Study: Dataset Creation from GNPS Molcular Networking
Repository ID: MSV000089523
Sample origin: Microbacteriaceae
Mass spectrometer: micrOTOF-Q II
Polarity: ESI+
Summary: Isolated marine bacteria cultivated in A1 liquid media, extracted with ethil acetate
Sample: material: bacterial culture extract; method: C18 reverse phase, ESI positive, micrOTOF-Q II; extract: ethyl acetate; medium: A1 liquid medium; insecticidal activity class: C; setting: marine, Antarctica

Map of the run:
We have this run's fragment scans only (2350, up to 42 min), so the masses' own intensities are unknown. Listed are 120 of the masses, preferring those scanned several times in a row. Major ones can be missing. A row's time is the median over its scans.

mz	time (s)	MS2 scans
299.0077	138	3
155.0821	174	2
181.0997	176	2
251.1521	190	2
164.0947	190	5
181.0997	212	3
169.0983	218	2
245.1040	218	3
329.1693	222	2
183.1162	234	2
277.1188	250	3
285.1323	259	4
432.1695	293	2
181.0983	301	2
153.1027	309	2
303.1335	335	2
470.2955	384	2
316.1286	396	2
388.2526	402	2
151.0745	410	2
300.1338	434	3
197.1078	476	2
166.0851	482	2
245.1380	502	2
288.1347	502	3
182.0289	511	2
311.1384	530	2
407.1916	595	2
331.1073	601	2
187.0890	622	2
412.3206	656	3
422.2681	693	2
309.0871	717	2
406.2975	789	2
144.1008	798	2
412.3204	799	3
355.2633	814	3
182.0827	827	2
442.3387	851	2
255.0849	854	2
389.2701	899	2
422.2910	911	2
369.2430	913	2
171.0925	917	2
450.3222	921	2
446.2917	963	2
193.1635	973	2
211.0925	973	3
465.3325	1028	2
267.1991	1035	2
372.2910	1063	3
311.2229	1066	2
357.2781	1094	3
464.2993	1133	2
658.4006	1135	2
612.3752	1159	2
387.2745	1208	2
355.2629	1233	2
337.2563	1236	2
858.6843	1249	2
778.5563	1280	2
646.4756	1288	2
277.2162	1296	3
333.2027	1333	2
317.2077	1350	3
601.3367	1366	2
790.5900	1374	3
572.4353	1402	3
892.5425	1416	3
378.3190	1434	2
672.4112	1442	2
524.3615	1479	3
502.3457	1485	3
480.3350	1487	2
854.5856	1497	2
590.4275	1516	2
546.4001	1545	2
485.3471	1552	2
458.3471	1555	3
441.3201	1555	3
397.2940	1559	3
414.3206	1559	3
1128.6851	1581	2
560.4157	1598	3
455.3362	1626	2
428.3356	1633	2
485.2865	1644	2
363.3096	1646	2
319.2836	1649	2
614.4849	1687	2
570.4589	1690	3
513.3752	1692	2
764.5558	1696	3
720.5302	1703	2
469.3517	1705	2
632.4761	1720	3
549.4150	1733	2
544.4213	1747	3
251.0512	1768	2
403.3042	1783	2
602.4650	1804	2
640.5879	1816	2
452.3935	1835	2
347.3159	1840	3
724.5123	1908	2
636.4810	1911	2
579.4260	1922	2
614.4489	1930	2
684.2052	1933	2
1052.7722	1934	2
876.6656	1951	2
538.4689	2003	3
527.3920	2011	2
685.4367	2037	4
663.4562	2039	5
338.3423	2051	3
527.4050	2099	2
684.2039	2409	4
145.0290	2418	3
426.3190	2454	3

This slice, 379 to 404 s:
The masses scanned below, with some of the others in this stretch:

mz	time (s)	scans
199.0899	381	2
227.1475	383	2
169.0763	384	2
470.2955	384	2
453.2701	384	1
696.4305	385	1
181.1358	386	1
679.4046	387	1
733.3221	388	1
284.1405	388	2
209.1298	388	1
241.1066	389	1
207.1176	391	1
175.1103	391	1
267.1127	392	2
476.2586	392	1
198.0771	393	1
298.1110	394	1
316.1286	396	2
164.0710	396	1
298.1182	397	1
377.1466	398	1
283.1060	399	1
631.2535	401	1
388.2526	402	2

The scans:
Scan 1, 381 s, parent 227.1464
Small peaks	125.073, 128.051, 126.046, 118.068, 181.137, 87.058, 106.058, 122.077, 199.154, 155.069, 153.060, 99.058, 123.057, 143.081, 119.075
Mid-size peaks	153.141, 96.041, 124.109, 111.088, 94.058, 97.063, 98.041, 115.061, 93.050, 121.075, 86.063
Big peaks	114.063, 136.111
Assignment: Formula: undetermined. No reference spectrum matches.

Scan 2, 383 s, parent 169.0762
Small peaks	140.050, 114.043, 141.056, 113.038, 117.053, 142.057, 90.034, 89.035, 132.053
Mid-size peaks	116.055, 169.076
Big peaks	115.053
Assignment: Ion formula C11H9N2+; adduct and structure open. This scan alone may not settle the call. Some main peaks are unassigned, so the spectrum may be mixed.

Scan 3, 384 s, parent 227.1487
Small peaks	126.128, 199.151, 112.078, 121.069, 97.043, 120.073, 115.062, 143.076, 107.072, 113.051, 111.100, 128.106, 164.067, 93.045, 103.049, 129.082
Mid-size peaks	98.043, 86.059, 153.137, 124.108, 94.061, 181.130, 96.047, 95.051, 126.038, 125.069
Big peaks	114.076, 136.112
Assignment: Possibly a dimer of the ion at 114.076. Small ions: 153.137 C9H17N2+, 126.128 C8H16N+, 86.059 C4H8NO+. Formula: undetermined. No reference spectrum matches.

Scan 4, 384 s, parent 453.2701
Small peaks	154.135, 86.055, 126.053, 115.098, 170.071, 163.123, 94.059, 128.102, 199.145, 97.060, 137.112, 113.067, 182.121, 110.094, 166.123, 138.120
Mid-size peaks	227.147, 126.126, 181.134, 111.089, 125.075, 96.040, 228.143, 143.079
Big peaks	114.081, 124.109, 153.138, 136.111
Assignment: Small ions: 153.138 C9H17N2+, 136.111 C9H14N+. Formula: undetermined. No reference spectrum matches.

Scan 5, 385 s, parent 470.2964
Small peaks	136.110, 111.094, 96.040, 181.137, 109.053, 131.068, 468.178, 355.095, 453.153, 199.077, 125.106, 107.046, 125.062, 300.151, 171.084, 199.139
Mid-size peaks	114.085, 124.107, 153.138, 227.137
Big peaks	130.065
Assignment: Small ions: 153.138 C9H17N2+, 130.065 C9H8N+. Often a marker: 130.065 (indole methylene); isomers are possible. Formula: undetermined. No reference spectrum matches.

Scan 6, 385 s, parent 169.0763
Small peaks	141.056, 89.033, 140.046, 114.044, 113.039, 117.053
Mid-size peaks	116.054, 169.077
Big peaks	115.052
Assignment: Ion formula C11H9N2+; adduct and structure open. This scan alone may not settle the call. Some main peaks are unassigned, so the spectrum may be mixed.

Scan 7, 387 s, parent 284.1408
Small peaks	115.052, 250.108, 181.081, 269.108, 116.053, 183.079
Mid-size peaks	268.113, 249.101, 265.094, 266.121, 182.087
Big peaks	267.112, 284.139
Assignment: Likely metal adduct ion. (p = 0.69)

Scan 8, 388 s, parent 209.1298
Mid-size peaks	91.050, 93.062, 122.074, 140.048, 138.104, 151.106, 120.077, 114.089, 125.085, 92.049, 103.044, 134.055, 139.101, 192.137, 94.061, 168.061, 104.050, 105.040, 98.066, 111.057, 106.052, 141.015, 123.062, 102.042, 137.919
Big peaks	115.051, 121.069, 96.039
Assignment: Small ions: 104.050 C7H6N+. Formula: undetermined. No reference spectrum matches.

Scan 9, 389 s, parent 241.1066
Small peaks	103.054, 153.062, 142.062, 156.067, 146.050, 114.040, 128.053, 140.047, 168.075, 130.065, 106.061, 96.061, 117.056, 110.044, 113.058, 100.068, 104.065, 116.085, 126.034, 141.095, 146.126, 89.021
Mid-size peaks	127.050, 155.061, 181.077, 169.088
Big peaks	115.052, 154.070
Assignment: Small ions: 130.065 C9H8N+, 103.054 C8H7+. Formula: undetermined. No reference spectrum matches.

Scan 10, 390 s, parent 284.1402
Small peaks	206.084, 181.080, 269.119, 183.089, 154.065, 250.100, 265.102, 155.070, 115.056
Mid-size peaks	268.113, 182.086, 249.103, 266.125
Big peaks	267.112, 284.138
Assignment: Mass differences fit NH3 to 267.112. Tentative formulas, best first: C16H18N3O2+ 0.81. If right, neutral C16H17N3O2, [M+H]+. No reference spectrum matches.

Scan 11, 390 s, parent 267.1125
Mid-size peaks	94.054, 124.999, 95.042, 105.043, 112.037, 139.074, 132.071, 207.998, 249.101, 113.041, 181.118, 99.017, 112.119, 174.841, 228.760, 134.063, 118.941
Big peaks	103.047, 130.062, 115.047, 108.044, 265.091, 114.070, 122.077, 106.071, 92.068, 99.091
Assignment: Mass differences fit H2O to 249.101. Small ions: 108.044 C6H6NO+, 99.091 C5H11N2+. Formula: undetermined. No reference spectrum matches.

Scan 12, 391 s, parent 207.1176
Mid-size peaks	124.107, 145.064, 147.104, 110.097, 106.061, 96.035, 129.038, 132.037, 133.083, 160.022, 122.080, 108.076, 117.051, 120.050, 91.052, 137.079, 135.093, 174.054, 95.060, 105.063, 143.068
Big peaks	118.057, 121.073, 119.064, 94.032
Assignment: Formula: undetermined. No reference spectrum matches.

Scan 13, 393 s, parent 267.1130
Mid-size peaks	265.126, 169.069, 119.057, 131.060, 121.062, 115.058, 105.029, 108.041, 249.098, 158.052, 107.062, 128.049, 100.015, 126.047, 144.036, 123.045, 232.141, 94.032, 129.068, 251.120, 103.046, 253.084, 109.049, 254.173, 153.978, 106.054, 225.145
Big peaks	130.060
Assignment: Peaks explained: 131.060 C8H7N2+, 129.068 C10H9+, 128.049 C9H6N+. Best ion formula, uncertain: C16H15N2O2+. Some main peaks are unassigned, so the spectrum may be mixed.

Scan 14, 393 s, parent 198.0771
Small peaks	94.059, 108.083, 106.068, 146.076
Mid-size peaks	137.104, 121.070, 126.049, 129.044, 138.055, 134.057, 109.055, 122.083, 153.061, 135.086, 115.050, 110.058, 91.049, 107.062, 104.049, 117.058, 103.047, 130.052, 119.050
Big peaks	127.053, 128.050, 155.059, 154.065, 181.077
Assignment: Mass differences fit C2H4O2 to 138.055. Small ions: 138.055 C7H8NO2+, 129.044 C8H5N2+, 128.050 C9H6N+, 127.053 C10H7+, 104.049 C7H6N+. Formula: undetermined. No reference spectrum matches.

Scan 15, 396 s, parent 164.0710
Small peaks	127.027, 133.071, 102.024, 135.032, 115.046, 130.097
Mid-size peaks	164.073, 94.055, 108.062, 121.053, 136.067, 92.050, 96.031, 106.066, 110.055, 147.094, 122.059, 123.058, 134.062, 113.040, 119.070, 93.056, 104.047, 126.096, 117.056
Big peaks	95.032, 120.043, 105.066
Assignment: Mass differences fit C2H2O to 122.059. Ion C9H10NO2+, likely [M+H]+ of C9H9NO2; structure open. Some main peaks are unassigned, so the spectrum may be mixed.

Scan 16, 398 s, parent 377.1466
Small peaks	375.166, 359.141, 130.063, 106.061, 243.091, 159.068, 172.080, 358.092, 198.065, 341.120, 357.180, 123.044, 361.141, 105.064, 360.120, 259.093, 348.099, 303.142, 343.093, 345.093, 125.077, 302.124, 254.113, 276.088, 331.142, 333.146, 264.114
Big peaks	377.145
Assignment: Best ion formula, uncertain: C17H21N4O6+. This spectrum alone may not be enough to confirm it.

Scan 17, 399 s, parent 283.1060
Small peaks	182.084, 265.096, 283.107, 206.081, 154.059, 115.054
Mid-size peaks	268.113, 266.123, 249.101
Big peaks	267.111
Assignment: Best ion formula, uncertain: C14H16N2NaO3+. Another ion of the same compound would help confirm this.

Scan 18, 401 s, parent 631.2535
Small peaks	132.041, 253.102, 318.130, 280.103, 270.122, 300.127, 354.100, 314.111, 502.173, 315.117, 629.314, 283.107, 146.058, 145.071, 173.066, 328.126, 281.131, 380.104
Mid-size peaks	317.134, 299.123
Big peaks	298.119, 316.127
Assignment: Ion formula C32H35N6O8+; adduct and structure open. (p = 0.98)

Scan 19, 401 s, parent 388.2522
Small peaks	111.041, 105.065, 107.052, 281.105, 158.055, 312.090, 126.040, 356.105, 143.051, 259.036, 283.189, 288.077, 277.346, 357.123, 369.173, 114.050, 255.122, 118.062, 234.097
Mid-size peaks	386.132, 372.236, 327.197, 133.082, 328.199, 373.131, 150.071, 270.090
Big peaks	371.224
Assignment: Mass differences fit NH3 to 371.224. Fragment formulas: 371.224 C20H35O4S+, 327.197 C18H31O3S+. Best ion formula, uncertain: C20H38NO4S+. (p = 0.57)

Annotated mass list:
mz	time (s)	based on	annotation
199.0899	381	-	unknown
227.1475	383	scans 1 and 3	unknown
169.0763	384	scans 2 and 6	probably C11H9N2+ (the spectrum may be mixed)
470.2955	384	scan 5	unknown
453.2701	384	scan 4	unknown
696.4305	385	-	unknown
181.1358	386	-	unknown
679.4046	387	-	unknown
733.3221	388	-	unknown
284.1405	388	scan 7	probably a metal adduct ion
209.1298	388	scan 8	unknown
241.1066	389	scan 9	unknown
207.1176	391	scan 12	unknown
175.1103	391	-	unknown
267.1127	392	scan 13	tentatively C16H15N2O2+ (the spectrum may be mixed)
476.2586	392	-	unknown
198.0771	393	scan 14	unknown
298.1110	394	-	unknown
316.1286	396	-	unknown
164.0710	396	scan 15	probably C9H9NO2 [M+H]+ (the spectrum may be mixed)
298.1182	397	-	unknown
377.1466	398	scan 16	tentatively C17H21N4O6+
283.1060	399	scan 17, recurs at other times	tentatively C14H16N2NaO3+ (perhaps background, or a peak's tail)
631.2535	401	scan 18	C32H35N6O8+
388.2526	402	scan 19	tentatively C20H38NO4S+